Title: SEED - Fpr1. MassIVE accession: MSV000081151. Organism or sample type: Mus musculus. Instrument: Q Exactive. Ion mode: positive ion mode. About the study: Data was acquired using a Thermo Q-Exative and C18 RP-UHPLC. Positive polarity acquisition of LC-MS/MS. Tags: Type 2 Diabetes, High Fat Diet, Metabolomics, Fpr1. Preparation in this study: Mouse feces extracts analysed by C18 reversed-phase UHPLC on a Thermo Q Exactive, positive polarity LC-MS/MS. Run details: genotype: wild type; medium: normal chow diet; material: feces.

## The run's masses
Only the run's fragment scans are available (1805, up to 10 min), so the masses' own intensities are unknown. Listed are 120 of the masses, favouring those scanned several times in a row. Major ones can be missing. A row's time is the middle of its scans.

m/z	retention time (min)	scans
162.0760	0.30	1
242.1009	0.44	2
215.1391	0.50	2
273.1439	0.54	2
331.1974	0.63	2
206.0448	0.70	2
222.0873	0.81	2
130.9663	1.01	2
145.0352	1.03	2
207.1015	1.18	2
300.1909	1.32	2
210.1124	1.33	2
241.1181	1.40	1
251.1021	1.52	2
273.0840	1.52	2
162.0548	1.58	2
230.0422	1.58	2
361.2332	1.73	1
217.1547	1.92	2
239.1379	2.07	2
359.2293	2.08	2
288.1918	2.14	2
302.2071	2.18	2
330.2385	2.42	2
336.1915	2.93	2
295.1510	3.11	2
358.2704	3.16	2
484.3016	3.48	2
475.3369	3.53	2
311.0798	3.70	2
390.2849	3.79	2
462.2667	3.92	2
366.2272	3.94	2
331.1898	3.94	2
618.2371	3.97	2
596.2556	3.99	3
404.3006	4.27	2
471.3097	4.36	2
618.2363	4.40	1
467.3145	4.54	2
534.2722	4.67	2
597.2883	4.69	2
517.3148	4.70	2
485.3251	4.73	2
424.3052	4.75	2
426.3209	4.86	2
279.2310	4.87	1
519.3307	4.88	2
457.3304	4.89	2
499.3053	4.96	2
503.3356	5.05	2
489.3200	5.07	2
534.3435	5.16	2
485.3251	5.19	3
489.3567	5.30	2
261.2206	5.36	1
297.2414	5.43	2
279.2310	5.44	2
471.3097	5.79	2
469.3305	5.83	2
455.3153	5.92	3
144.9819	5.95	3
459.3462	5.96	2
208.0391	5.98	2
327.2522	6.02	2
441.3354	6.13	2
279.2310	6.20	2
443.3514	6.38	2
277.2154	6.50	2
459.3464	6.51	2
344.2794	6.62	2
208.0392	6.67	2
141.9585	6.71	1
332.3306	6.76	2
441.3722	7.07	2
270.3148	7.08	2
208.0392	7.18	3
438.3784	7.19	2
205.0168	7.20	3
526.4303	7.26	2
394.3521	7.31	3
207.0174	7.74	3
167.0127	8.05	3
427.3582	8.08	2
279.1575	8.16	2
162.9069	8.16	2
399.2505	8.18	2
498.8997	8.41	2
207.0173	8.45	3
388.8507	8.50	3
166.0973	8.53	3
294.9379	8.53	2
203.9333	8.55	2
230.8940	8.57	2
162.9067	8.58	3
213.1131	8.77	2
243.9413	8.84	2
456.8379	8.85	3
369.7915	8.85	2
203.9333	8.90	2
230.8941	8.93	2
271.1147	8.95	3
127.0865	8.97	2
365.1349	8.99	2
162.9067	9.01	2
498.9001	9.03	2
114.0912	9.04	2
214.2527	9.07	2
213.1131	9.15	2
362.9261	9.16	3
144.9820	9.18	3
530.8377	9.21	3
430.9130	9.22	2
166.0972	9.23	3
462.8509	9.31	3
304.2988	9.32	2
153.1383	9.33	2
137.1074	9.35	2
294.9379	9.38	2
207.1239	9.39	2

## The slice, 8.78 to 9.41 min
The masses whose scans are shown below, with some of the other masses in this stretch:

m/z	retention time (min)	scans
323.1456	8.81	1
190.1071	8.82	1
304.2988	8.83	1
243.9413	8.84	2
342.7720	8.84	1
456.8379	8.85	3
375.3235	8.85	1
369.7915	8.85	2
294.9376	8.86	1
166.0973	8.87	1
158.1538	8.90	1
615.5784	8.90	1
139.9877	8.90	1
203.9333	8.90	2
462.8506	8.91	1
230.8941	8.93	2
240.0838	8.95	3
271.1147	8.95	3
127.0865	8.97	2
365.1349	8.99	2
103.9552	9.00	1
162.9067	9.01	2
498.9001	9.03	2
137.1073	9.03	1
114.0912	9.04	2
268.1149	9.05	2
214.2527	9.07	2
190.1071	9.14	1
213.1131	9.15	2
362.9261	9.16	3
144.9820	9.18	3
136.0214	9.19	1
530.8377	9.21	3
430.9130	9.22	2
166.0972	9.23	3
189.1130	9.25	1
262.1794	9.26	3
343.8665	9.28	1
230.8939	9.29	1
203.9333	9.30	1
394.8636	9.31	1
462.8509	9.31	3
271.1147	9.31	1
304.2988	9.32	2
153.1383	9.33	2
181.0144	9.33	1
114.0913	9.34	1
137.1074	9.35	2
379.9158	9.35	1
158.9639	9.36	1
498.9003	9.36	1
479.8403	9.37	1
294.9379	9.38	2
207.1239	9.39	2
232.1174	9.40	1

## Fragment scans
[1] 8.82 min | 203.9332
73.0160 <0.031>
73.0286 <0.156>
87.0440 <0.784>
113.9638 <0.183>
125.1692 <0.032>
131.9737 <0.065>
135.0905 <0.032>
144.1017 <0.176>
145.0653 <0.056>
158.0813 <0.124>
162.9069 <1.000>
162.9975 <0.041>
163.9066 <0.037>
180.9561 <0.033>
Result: Unassigned.

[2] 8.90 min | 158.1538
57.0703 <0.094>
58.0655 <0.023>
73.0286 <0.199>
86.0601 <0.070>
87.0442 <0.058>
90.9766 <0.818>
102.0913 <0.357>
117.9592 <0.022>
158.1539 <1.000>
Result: Ion formula probably C9H20NO+.

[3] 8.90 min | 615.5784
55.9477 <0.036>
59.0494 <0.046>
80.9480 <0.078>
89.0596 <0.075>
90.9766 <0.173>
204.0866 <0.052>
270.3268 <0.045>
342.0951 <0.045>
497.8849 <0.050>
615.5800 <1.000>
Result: The ion is C38H76N2NaO2+. This ion alone may not settle the call.

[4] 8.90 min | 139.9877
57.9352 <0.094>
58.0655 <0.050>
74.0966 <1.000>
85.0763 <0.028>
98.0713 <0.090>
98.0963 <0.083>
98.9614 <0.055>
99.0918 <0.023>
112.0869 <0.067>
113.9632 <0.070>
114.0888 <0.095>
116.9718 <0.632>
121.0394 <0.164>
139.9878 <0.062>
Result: Not annotated.

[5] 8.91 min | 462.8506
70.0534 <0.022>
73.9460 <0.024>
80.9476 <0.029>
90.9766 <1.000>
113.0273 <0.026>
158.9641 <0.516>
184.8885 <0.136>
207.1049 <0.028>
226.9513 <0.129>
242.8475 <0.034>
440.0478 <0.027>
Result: Reads as salt cluster ion (C4H8O10Cl2Na6K+). Confidence 0.87.

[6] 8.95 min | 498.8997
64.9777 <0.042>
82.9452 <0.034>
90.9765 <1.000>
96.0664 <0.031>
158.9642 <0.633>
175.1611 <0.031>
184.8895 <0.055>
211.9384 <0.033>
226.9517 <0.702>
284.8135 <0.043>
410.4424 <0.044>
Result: Reads as salt cluster ion. Confidence 0.96.

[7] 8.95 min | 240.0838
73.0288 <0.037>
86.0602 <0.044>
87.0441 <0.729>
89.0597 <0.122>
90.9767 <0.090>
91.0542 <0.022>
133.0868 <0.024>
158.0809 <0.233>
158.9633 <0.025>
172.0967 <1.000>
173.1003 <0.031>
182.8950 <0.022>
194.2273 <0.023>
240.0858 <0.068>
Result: Ion formula probably C9H15NNaO5+. This ion alone may not settle the call. Confidence 0.89.
Fragment ions: m/z 240.0858 C9H15NNaO5+ precursor; m/z 172.0967 C8H14NO3+ loss of CHNaO2; m/z 158.0809 C7H12NO3+ loss of C2H3NaO2; m/z 89.0597 C4H9O2+ loss of C5H6NNaO3; m/z 87.0441 C4H7O2+ loss of C5H8NNaO3; m/z 86.0602 C4H8NO+ loss of C5H7NaO4

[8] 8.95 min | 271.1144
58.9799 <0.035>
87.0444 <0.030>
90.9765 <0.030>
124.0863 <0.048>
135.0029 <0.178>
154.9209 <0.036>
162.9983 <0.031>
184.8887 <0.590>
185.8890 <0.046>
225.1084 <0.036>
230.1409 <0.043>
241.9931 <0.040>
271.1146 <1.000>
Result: By mass alone: 124.0863 C6H10N3+, 87.0444 C4H7O2+.

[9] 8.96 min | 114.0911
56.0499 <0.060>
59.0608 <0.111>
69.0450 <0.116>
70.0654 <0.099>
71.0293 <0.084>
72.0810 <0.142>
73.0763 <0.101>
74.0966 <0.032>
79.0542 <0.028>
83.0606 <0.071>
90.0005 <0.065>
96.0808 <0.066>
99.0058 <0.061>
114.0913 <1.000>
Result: [M+H]+ of C6H11NO; best candidate, uncertain: Caprolactam, OC1=NCCCCC1.

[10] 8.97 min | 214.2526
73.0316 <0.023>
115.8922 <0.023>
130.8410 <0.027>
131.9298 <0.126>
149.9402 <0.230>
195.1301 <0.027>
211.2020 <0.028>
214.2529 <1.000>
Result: The ion is C14H32N+.

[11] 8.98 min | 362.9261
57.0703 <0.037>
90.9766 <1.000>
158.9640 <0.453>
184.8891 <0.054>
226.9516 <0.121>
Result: Reads as salt cluster ion. Confidence 0.94.

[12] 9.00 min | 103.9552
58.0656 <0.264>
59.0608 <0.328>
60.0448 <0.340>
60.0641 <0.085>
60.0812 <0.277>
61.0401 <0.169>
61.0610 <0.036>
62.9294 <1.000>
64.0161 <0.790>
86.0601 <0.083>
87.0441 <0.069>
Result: Not annotated.

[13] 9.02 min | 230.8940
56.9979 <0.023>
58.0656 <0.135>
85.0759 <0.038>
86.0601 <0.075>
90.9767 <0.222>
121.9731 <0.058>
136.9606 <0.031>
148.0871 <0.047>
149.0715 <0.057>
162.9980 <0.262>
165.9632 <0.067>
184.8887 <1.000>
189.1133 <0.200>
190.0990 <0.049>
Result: Losses from the precursor: CH2O2 to 184.8887.

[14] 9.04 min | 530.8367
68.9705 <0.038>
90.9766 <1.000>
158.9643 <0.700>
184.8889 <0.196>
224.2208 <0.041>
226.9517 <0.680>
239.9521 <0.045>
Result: Reads as salt cluster ion (C5H9O12Cl2Na7K+). Confidence 0.85.

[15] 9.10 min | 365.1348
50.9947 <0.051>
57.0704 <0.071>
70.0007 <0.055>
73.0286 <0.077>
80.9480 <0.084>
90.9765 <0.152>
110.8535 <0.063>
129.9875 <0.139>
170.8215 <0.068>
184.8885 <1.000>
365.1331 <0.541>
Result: By mass alone: 73.0286 C3H5O2+, 57.0704 C4H9+.

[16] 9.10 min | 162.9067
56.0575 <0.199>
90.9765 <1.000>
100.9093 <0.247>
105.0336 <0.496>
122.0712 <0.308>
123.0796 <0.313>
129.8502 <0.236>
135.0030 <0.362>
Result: Reads as inorganic or metal-containing ion. This scan alone may not settle the call. Confidence 0.78.

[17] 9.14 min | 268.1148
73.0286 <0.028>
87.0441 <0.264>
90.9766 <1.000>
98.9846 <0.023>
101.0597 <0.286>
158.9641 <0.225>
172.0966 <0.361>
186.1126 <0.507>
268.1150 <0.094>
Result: By mass alone: 101.0597 C5H9O2+, 87.0441 C4H7O2+.

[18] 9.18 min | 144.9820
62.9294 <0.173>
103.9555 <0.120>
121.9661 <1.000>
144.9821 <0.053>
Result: Reads as inorganic or metal-containing ion. Confidence 0.80.

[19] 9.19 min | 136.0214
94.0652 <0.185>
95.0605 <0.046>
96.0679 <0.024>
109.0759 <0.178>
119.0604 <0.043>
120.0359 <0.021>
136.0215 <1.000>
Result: Ion formula probably C7H6NS+.

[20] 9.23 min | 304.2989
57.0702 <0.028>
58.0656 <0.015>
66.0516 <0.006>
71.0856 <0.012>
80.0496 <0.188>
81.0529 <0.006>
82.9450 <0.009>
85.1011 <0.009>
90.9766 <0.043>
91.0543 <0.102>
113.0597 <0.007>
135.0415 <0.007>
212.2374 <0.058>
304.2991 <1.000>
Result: Tentatively Benzododecinium, CCCCCCCCCCCC[N+](C)(C)Cc1ccccc1 or a related isomer (C21H38N, [M]+). Confidence 0.54.
Fragment ions: m/z 304.2991 C21H38N+ precursor; m/z 212.2374 C14H30N+ loss of C7H8; m/z 91.0543 C7H7+; m/z 85.1011 C6H13+; m/z 80.0496 C5H6N+; m/z 71.0856 C5H11+; m/z 58.0656 C3H8N+; m/z 57.0702 C4H9+

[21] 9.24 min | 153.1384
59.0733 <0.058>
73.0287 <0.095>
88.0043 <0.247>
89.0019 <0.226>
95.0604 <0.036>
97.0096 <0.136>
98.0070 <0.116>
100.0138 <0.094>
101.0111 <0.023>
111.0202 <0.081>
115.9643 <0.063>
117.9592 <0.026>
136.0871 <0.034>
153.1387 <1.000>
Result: Ion formula probably C9H17N2+. This ion alone may not settle the call.

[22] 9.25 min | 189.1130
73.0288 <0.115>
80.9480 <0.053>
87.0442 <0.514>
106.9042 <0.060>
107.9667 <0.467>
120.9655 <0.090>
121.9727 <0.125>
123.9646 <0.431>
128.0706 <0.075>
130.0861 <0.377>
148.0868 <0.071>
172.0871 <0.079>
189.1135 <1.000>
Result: The ion is C10H13N4+. This ion alone may not settle the call. Some main peaks are unassigned, so the spectrum may be mixed.

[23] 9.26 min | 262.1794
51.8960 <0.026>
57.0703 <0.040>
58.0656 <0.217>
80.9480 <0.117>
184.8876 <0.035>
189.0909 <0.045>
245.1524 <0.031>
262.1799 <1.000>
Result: The ion is C16H24NO2+. This scan alone may not settle the call. Confidence 0.96.
Candidates for C16H25NO3 [M+H-H2O]+, with the chance of each: Axomadol, COc1cccc(C2(O)CC(O)CCC2CN(C)C)c1 (27%); other (73%)
Fragment ions: m/z 262.1799 C16H24NO2+ precursor; m/z 245.1524 C16H21O2+ loss of NH3; m/z 189.0909 C12H13O2+ loss of C4H11N; m/z 58.0656 C3H8N+; m/z 57.0703 C4H9+

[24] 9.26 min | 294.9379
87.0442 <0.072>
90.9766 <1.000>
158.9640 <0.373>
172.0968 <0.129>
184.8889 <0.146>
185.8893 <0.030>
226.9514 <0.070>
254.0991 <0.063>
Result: Reads as salt cluster ion. Confidence 0.80.

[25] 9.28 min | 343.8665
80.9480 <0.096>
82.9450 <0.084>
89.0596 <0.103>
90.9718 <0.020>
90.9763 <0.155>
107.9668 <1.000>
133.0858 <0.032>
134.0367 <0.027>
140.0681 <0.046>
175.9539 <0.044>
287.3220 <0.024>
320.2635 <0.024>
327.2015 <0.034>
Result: Reads as inorganic or metal-containing ion. Confidence 0.80.

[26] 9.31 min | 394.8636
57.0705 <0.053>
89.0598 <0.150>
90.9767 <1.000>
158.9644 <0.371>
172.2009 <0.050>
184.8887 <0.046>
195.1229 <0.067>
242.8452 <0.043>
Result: Reads as inorganic or metal-containing ion. Confidence 0.80.

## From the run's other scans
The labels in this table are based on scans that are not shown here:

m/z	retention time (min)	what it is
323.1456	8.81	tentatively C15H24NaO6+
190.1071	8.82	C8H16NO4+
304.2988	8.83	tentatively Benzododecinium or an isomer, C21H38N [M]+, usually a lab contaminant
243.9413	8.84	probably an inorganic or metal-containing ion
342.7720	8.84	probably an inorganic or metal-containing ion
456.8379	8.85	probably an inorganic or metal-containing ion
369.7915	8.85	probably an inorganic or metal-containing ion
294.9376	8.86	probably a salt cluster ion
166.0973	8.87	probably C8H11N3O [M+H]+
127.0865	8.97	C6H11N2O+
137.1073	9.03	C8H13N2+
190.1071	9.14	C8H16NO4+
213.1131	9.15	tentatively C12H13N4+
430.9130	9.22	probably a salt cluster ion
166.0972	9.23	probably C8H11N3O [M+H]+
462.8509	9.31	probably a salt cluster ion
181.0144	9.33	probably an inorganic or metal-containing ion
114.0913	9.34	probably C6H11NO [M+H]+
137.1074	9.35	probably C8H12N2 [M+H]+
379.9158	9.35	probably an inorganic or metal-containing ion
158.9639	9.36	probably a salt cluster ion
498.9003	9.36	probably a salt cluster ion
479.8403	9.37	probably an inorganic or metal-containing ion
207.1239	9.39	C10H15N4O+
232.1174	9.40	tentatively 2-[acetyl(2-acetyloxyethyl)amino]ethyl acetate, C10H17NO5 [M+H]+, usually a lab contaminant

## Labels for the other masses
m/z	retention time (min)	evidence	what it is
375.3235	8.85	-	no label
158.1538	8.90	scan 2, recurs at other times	tentatively C9H20NO+ (perhaps background, or a peak's tail)
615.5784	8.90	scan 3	probably C38H76N2NaO2+
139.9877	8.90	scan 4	no label
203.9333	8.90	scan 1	no label
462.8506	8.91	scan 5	probably a salt cluster ion
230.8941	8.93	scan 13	no label
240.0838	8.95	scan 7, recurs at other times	tentatively C9H15NNaO5+ (perhaps background, or a peak's tail)
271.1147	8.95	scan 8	no label
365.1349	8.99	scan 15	no label
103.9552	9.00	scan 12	no label
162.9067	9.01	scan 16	probably an inorganic or metal-containing ion
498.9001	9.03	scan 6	probably a salt cluster ion
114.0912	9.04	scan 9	tentatively Caprolactam, C6H11NO [M+H]+, usually a lab contaminant
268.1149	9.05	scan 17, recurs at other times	no label (perhaps background, or a peak's tail)
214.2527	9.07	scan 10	probably C14H32N+
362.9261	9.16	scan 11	probably a salt cluster ion
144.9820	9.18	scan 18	probably an inorganic or metal-containing ion
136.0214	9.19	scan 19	tentatively C7H6NS+
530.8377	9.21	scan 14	probably a salt cluster ion
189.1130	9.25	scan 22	probably C10H13N4+ (the spectrum may be mixed)
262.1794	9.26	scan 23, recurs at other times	probably C16H24NO2+ (perhaps background, or a peak's tail)
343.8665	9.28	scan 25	probably an inorganic or metal-containing ion
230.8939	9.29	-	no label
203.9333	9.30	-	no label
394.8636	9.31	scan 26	probably an inorganic or metal-containing ion
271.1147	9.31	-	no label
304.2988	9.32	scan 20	tentatively Benzododecinium or an isomer, C21H38N [M]+, usually a lab contaminant
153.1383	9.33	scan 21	tentatively C9H17N2+
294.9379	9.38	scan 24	probably a salt cluster ion